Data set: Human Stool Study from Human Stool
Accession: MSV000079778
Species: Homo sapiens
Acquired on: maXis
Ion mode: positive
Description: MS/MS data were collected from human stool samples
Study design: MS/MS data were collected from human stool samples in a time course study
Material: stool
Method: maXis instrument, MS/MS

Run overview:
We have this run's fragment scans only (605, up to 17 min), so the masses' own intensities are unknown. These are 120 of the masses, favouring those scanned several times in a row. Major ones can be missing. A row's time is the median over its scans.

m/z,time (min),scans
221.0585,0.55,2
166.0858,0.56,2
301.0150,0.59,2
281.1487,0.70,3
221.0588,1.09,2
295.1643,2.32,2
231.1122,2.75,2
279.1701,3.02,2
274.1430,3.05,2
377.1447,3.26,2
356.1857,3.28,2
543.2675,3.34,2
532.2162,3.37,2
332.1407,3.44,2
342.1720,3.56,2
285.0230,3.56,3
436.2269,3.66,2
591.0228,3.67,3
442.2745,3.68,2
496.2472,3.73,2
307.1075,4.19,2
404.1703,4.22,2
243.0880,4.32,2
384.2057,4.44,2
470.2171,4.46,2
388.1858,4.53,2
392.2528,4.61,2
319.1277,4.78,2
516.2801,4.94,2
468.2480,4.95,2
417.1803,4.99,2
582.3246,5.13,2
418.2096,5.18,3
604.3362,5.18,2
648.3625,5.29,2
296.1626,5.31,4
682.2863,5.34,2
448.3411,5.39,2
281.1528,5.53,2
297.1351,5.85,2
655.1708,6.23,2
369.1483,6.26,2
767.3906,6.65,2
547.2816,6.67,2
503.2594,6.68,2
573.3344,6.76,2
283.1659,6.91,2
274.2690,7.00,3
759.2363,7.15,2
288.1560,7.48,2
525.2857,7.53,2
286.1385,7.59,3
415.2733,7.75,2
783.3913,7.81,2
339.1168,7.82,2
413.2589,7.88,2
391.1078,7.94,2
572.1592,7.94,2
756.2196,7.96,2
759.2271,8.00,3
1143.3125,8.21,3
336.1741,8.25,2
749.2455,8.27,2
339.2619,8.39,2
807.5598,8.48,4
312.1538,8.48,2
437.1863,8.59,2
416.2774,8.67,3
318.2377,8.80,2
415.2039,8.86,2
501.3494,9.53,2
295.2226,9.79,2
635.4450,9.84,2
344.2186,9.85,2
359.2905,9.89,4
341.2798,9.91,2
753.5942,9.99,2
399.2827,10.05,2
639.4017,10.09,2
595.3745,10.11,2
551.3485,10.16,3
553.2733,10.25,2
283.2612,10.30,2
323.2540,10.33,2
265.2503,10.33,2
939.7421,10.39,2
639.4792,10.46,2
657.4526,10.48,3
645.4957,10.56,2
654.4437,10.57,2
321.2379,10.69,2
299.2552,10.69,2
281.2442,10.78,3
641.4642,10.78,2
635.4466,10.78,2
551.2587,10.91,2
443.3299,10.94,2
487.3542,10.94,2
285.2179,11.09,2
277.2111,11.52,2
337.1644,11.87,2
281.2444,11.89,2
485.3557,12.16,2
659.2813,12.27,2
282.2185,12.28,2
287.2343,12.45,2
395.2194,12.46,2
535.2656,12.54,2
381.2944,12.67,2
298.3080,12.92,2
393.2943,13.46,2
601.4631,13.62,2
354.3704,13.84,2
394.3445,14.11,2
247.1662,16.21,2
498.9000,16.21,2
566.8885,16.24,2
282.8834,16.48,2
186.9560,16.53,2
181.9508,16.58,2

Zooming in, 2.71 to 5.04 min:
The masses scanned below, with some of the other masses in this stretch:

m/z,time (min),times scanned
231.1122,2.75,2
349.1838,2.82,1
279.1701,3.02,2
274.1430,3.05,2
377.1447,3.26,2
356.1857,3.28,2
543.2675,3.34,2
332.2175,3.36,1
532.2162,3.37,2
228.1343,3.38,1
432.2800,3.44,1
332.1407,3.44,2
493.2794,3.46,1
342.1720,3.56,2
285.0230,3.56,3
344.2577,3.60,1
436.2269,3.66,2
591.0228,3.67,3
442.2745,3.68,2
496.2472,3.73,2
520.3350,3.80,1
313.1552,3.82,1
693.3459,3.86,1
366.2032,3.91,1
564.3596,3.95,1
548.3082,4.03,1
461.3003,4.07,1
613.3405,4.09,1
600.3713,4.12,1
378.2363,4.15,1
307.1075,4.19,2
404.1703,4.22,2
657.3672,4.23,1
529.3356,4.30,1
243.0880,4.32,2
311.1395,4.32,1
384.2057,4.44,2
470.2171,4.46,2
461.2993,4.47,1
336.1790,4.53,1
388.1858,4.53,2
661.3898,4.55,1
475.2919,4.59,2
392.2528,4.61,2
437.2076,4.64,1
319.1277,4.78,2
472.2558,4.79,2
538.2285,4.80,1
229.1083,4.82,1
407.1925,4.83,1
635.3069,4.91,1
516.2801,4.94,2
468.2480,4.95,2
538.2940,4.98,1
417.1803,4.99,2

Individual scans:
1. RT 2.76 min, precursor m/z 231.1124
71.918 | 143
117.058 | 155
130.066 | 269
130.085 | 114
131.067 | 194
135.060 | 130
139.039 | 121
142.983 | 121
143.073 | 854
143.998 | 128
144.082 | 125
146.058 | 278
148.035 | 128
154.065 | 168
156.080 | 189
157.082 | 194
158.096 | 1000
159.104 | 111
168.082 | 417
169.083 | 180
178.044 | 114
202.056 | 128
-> Composition C13H15N2O2+; not identified further. (p = 0.99).
Chance of each structure for C13H14N2O2 [M+H]+: Tetrahydroharman-3-carboxylic acid, CC1NC(C(=O)O)Cc2c1[nH]c1ccccc21 (38%); none of these (62%)
Fragment ions: 130.066 C9H8N+; 144.082 C10H10N+ (C3H5NO2 lost); 146.058 C9H8NO+ (C4H7NO lost); 154.065 C11H8N+ (C2H7NO2 lost); 156.080 C11H10N+ (C2H5NO2 lost); 158.096 C11H12N+ (C2H3NO2 lost); 168.082 C12H10N+ (CH5NO2 lost)

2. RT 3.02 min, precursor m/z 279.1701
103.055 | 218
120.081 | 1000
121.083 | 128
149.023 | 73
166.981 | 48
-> Ion C15H23N2O3+, likely [M+H]+ of C15H22N2O3; structure open. (p = 0.93).
Fragment ions: 103.055 C8H7+; 120.081 C8H10N+; 149.023 C8H5O3+

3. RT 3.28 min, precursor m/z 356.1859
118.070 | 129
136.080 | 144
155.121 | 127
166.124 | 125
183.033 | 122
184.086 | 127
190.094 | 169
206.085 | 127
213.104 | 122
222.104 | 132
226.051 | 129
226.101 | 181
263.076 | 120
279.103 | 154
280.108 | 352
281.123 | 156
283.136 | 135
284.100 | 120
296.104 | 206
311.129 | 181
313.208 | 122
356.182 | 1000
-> Best ion formula, uncertain: C21H26NO4+.

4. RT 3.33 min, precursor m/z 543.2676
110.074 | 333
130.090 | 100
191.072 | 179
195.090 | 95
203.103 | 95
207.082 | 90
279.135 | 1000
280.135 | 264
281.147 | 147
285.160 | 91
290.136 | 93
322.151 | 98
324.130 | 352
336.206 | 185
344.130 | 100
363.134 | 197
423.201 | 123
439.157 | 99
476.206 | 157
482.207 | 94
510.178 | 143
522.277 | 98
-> Formula only (level 4): C33H35FN2O4, [M+H]+.
Fragment ions: 203.103 C8H15N2O4+; 476.206 C32H27FNO2+; 482.207 C31H29FNO3+ (C2H7NO lost)

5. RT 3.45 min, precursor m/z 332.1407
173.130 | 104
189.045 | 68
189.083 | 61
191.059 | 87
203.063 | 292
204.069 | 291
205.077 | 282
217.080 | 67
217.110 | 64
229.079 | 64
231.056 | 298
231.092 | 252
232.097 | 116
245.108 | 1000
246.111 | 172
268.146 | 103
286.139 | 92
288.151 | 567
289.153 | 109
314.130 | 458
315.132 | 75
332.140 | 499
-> Ion C17H19FN3O3+, likely [M+H]+ of C17H18FN3O3; structure open. (p = 0.99). Class: Quinolines and derivatives.
Fragment ions: 189.045 C10H6FN2O+; 189.083 C11H10FN2+; 191.059 C10H8FN2O+; 229.079 C13H10FN2O+; 231.056 C12H8FN2O2+; 288.151 C16H19FN3O+ (CO2 lost); 314.130 C17H17FN3O2+ (H2O lost); 332.140 precursor

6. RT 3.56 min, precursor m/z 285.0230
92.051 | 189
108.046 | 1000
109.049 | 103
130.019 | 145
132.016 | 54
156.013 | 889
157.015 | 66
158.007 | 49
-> Likely Sulfachloropyridazine, Nc1ccc(S(=O)(=O)Nc2ccc(Cl)nn2)cc1 (C10H9ClN4O2S, [M+H]+). (p = 0.84). Class: Benzene and substituted derivatives.
Chance of each structure for C10H9ClN4O2S [M+H]+: Sulfachloropyridazine, Nc1ccc(S(=O)(=O)Nc2ccc(Cl)nn2)cc1 (84%); Sulfaclozine, Nc1ccc(S(=O)(=O)Nc2cncc(Cl)n2)cc1 (6%); none of these (10%)
Fragment ions: 156.013 C6H6NO2S+ (piece *S(=O)(=O)c1ccc(N)cc1)

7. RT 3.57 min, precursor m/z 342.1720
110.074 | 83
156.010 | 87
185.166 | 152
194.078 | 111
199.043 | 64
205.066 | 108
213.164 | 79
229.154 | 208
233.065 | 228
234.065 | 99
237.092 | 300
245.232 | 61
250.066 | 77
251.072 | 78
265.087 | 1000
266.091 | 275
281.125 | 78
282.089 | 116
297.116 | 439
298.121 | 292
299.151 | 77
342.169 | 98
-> Composition C20H24NO4+; not identified further. (p = 0.98). Class: Aporphines.
Fragment ions: 213.164 C16H21+; 237.092 C16H13O2+; 265.087 C17H13O3+; 342.169 precursor

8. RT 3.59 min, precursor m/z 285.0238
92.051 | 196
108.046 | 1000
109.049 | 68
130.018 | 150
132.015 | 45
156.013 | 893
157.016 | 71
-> Likely Sulfachloropyridazine, Nc1ccc(S(=O)(=O)Nc2ccc(Cl)nn2)cc1 (C10H9ClN4O2S, [M+H]+).

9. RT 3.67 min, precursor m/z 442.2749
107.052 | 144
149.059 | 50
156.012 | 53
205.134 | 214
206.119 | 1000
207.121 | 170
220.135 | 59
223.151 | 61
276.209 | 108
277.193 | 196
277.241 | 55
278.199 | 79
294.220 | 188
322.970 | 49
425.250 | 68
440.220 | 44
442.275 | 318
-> Ion C25H36N3O4+, likely [M+H]+ of C25H35N3O4; structure open. (p = 0.84). Class: Phenols.
Chance of each structure for C25H35N3O4 [M+H]+: NCCCCN(CCCNC(=O)CCc1ccc(O)cc1)C(=O)CCc1ccc(O)cc1 (in silico) (11%); O=C(CCc1ccc(O)cc1)NCCCCNCCCNC(=O)CCc1ccc(O)cc1 (in silico) (5%); none of these (84%)
Fragment ions: 149.059 C9H9O2+; 205.134 C12H17N2O+; 206.119 C12H16NO2+; 220.135 C13H18NO2+; 276.209 C16H26N3O+; 442.275 precursor

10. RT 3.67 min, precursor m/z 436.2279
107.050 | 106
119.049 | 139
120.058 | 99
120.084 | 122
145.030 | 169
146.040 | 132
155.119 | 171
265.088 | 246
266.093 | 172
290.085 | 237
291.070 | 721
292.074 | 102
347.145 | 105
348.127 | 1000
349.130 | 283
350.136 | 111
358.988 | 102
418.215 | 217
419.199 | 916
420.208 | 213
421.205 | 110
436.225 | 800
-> Ion C25H30N3O4+, likely [M+H]+ of C25H29N3O4; structure open.

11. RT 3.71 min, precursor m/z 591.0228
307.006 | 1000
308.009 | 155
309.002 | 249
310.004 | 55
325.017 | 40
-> Composition C20H18Cl2N8NaO4S2+; not identified further. A better scan would help confirm this. (p = 0.92)

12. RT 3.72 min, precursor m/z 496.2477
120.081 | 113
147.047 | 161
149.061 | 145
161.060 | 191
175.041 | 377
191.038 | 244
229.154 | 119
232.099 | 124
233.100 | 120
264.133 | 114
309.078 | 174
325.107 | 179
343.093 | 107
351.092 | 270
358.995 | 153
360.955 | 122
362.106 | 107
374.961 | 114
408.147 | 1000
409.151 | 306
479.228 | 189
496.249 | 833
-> Ion C27H34N3O6+, likely [M+H]+ of C27H33N3O6; structure open. A better scan would help confirm this. (p = 0.72).
Chance of each structure for C27H33N3O6 [M+H]+: COc1ccc2cc1Oc1cc(cc(OC)c1O)C=CC(=O)NCCCCNCCCNC(=O)C=C2 (5%); COc1cc2cc(OC)c1C=CC(=O)NCCCCNCCCNC(=O)C=Cc1ccc(O)c(c1)O2 (3%); COc1cc2ccc1Oc1cc(cc(OC)c1O)C=CC(=O)NCCCCNCCCNC(=O)C=C2 (in silico) (3%); none of these (89%)
Fragment ions: 120.081 C8H10N+; 149.061 C9H9O2+; 161.060 C10H9O2+; 175.041 C10H7O3+; 229.154 C11H21N2O3+; 232.099 C13H14NO3+; 233.100 C10H17O6+; 264.133 C13H18N3O3+; 309.078 C18H13O5+; 325.107 C19H17O5+; 343.093 C17H15N2O6+; 408.147 C23H22NO6+ (C4H12N2 lost); 496.249 precursor

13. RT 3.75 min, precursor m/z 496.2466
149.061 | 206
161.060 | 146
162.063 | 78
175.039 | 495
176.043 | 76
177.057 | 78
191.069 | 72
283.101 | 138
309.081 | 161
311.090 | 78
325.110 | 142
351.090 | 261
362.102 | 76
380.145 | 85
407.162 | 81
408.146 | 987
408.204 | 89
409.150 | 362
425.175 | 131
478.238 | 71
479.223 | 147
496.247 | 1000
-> Ion C27H34N3O6+, likely [M+H]+ of C27H33N3O6; structure open. (p = 0.75).
Chance of each structure for C27H33N3O6 [M+H]+: COc1ccc2cc1Oc1cc(cc(OC)c1O)C=CC(=O)NCCCCNCCCNC(=O)C=C2 (7%); COc1cc2cc(OC)c1C=CC(=O)NCCCCNCCCNC(=O)C=Cc1ccc(O)c(c1)O2 (4%); COc1cc2ccc1Oc1cc(cc(OC)c1O)C=CC(=O)NCCCCNCCCNC(=O)C=C2 (in silico) (4%); none of these (85%)
Fragment ions: 149.061 C9H9O2+; 161.060 C10H9O2+; 175.039 C10H7O3+; 311.090 C18H15O5+; 325.110 C19H17O5+; 351.090 C20H15O6+; 380.145 C22H22NO5+; 407.162 C23H23N2O5+ (C4H11NO lost); 408.146 C23H22NO6+ (C4H12N2 lost); 478.238 C27H32N3O5+ (H2O lost); 479.223 C27H31N2O6+ (NH3 lost); 496.247 precursor

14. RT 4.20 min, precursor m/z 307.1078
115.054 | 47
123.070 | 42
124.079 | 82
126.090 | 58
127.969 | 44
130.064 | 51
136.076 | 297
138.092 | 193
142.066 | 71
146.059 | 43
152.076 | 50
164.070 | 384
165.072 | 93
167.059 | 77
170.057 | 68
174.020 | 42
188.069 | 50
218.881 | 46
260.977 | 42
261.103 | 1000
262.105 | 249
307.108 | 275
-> Ion C18H15N2O3+, likely [M+H]+ of C18H14N2O3; structure open. (p = 0.81).
Fragment ions: 115.054 C9H7+; 130.064 C9H8N+; 136.076 C8H10NO+; 142.066 C10H8N+; 146.059 C9H8NO+; 164.070 C9H10NO2+; 188.069 C11H10NO2+; 261.103 C17H13N2O+ (CH2O2 lost); 307.108 precursor

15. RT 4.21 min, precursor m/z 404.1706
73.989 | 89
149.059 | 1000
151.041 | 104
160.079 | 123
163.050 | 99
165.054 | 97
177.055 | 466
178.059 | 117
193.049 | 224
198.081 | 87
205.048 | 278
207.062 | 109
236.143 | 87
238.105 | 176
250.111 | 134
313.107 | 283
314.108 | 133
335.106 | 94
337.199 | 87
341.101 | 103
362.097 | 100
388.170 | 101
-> Best ion formula, uncertain: C21H26NO7+. (p = 0.80).
Fragment ions: 149.059 C9H9O2+; 151.041 C8H7O3+; 165.054 C9H9O3+; 177.055 C10H9O3+; 193.049 C10H9O4+; 205.048 C11H9O4+; 236.143 C17H18N+; 313.107 C18H17O5+ (C3H9NO2 lost); 341.101 C19H17O6+

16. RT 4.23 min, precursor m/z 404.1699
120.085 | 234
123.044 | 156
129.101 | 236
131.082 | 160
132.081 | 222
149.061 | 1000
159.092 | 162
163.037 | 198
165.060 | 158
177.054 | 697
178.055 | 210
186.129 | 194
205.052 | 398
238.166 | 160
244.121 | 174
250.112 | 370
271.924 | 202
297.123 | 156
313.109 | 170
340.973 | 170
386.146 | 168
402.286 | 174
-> Best ion formula, uncertain: C21H26NO7+.

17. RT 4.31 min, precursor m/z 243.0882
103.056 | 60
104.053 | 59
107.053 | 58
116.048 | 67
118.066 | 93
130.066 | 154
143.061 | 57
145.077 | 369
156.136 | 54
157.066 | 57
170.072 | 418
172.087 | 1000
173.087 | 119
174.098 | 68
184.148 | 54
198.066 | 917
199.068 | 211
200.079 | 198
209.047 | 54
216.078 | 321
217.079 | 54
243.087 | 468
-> [M+H]+ of C12H10N4O2. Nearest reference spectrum lumichrome, Cc1cc2nc3[nH]c(=O)[nH]c(=O)c3nc2cc1C; the fit is partial, so an isomer is as likely.
Fragment ions: 118.066 C8H8N+; 130.066 C9H8N+; 145.077 C9H9N2+ (C3H2N2O2 lost); 170.072 C10H8N3+ (C2H3NO2 lost); 172.087 C10H10N3+ (C2HNO2 lost); 198.066 C11H8N3O+ (CH3NO lost); 216.078 C11H10N3O2+ (HCN lost); 243.087 precursor

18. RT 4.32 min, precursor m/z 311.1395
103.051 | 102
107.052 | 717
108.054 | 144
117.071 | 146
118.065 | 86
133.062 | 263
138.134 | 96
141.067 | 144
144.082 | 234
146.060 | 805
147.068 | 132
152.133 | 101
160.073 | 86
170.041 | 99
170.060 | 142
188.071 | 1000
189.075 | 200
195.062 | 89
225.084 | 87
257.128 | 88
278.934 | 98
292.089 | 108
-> [M+H]+ of C18H18N2O3; a weak lead is O=C(O)C(Cc1c[nH]c2ccccc12)NCc1ccccc1O or something close to it. (p = 0.58).
Fragment ions: 103.051 C3H7N2O2+; 117.071 C9H9+; 118.065 C8H8N+; 133.062 C4H9N2O3+; 141.067 C6H9N2O2+; 144.082 C10H10N+; 146.060 C9H8NO+; 170.060 C11H8NO+; 188.071 C11H10NO2+; 257.128 C15H17N2O2+ (C3H2O lost)

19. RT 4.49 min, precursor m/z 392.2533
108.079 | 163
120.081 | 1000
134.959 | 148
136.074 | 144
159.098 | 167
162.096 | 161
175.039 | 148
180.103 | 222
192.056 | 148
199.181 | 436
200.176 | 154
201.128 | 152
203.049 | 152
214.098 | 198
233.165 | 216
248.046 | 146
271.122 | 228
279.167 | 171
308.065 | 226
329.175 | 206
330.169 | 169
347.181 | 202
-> Formula candidates: C21H34N3O4+, score 0.09.

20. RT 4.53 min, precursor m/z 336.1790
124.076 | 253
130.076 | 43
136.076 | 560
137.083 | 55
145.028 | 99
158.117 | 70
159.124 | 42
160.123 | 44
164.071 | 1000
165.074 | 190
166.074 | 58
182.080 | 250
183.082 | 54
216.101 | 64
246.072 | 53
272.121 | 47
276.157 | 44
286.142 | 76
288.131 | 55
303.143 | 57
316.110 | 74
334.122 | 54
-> Best ion formula, uncertain: C18H26NO5+. (p = 0.56).
Fragment ions: 124.076 C7H10NO+; 136.076 C8H10NO+; 145.028 C9H5O2+; 158.117 C8H16NO2+; 164.071 C9H10NO2+; 182.080 C9H12NO3+; 216.101 C13H14NO2+; 276.157 C16H22NO3+ (C2H4O2 lost); 286.142 C17H20NO3+

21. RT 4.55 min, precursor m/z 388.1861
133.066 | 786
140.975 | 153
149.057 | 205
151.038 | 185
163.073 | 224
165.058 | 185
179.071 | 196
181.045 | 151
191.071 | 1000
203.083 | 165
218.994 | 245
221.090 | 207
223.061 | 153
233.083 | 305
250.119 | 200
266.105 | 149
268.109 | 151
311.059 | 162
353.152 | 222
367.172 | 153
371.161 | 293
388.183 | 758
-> Best ion formula, uncertain: C20H26N3O5+. (p = 0.57).
Fragment ions: 133.066 C9H9O+; 149.057 C4H9N2O4+; 151.038 C8H7O3+; 163.073 C5H11N2O4+; 179.071 C10H11O3+; 191.071 C11H11O3+; 221.090 C11H13N2O3+; 223.061 C11H11O5+; 233.083 C13H13O4+; 250.119 C12H16N3O3+; 268.109 C15H14N3O2+; 353.152 C20H21N2O4+ (H2O + NH3 lost); 371.161 C20H23N2O5+ (NH3 lost); 388.183 precursor

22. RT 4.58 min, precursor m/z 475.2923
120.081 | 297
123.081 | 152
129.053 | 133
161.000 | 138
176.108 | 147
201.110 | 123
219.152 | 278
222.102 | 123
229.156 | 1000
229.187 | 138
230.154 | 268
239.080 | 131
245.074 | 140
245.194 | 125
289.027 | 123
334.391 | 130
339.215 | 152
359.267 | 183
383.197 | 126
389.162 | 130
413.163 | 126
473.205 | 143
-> Ion C25H39N4O5+, likely [M+H]+ of C25H38N4O5; structure open. A better scan would help confirm this. (p = 0.88).
Chance of each structure for C25H38N4O5 [M+H]+: CCC(C)C(NC(=O)C1CCCN1C(=O)C(Cc1ccccc1)NC(=O)C(N)C(C)C)C(=O)O (in silico) (10%); CC(C)CC(NC(=O)C1CCCN1C(=O)C(Cc1ccccc1)NC(=O)C(N)C(C)C)C(=O)O (in silico) (4%); none of these (86%)
Fragment ions: 120.081 C8H10N+; 123.081 C8H11O+; 176.108 C11H14NO+; 219.152 C13H19N2O+; 222.102 C14H12N3+; 229.156 C11H21N2O3+; 230.154 C15H20NO+; 383.197 C22H27N2O4+

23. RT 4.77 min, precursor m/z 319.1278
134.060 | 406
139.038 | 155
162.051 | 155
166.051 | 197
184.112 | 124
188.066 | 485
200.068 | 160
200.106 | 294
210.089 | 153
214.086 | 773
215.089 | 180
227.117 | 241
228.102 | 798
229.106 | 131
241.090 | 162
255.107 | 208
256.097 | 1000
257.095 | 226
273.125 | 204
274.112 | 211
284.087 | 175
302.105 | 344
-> Ion C16H19N2O5+, likely [M+H]+ of C16H18N2O5; structure open. (p = 0.76).
Fragment ions: 134.060 C8H8NO+; 139.038 C7H7O3+; 166.051 C8H8NO3+; 184.112 C13H14N+; 200.106 C13H14NO+; 214.086 C13H12NO2+; 227.117 C14H15N2O+ (C2H4O4 lost); 228.102 C14H14NO2+ (C2H5NO3 lost); 256.097 C15H14NO3+ (CH5NO2 lost); 257.095 C14H13N2O3+ (C2H6O2 lost); 273.125 C15H17N2O3+ (CH2O2 lost); 302.105 C16H16NO5+ (NH3 lost)

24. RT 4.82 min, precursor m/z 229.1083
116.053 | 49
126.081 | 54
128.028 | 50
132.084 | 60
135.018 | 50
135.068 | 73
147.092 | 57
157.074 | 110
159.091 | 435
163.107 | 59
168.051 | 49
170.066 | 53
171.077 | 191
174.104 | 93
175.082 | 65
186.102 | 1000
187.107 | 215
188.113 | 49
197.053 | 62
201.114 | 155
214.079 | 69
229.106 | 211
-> Mass differences fit CO to 201.114, HNCO to 186.102. Formula candidates: C12H13N4O+, score 0.25.

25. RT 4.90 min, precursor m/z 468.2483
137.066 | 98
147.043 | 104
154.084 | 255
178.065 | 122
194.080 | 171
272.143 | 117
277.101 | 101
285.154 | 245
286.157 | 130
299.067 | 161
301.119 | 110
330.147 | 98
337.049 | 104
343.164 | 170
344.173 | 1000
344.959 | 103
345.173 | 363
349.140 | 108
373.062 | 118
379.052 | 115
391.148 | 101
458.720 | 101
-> Formula candidates: C26H34N3O5+, score 0.14.

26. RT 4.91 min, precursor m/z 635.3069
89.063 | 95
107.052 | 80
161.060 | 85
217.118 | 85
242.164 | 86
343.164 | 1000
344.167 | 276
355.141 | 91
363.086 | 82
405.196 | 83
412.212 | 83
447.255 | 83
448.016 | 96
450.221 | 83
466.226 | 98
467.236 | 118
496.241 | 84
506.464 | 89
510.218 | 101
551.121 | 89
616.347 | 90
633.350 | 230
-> Best ion formula, uncertain: C34H43N4O8+. The call may need more than this one scan. (p = 0.55).
Fragment ions: 161.060 C10H9O2+; 217.118 C9H17N2O4+; 242.164 C15H20N3+; 450.221 C22H32N3O7+; 466.226 C27H32NO6+; 496.241 C27H34N3O6+

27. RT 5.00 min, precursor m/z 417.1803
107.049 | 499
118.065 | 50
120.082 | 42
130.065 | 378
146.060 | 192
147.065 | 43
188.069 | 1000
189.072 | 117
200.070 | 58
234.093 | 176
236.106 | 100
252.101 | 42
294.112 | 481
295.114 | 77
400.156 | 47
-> Ion C25H25N2O4+, likely [M+H]+ of C25H24N2O4; structure open. (p = 0.98).
Fragment ions: 107.049 C7H7O+; 118.065 C8H8N+; 120.082 C8H10N+; 130.065 C9H8N+; 146.060 C9H8NO+; 188.069 C11H10NO2+; 200.070 C12H10NO2+; 234.093 C16H12NO+; 236.106 C16H14NO+; 252.101 C16H14NO2+; 294.112 C18H16NO3+; 400.156 C25H22NO4+ (NH3 lost)

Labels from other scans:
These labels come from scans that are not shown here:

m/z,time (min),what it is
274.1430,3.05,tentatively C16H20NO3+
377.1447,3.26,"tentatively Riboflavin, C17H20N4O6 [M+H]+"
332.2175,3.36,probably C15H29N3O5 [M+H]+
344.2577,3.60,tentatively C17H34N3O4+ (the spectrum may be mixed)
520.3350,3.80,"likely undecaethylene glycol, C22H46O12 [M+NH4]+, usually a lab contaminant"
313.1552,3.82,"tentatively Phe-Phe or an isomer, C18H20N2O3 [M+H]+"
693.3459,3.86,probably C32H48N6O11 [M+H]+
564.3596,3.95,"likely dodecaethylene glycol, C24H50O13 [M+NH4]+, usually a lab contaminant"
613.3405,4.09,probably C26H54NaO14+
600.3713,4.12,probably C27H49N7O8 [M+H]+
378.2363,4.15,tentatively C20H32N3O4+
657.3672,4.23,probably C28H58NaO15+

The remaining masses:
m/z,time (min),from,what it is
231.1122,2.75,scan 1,C13H15N2O2+
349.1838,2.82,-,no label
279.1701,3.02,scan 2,probably C15H22N2O3 [M+H]+
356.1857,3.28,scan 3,tentatively C21H26NO4+
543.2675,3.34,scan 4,probably C33H35FN2O4 [M+H]+
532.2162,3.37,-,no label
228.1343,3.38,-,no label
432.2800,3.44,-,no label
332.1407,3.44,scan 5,probably C17H18FN3O3 [M+H]+
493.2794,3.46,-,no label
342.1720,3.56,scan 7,C20H24NO4+
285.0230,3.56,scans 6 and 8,"likely Sulfachloropyridazine, C10H9ClN4O2S [M+H]+, often an added standard"
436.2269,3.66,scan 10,probably C25H29N3O4 [M+H]+
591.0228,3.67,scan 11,probably C20H18Cl2N8NaO4S2+
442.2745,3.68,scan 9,probably C25H35N3O4 [M+H]+
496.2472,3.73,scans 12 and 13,probably C27H33N3O6 [M+H]+
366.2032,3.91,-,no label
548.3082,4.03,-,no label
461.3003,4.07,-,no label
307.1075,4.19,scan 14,probably C18H14N2O3 [M+H]+
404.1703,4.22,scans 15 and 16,tentatively C21H26NO7+
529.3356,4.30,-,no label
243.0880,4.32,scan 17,"tentatively lumichrome or an isomer, C12H10N4O2 [M+H]+"
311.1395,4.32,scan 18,"tentatively O=C(O)C(Cc1c[nH]c2ccccc12)NCc1ccccc1O or an isomer, C18H18N2O3 [M+H]+"
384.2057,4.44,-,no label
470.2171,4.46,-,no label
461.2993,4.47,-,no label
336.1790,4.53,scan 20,tentatively C18H26NO5+
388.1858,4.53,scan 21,tentatively C20H26N3O5+
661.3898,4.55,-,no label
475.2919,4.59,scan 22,probably C25H38N4O5 [M+H]+
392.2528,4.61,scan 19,no label
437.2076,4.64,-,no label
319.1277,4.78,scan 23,probably C16H18N2O5 [M+H]+
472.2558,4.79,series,"probably a PEG-type polymer or detergent, in a series 44.026 Da apart in neutral mass"
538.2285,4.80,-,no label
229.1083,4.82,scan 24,no label
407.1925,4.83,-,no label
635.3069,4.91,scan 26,tentatively C34H43N4O8+
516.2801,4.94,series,"probably a PEG-type polymer or detergent, in a series 44.026 Da apart in neutral mass"
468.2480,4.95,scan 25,no label
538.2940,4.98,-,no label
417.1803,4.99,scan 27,probably C25H24N2O4 [M+H]+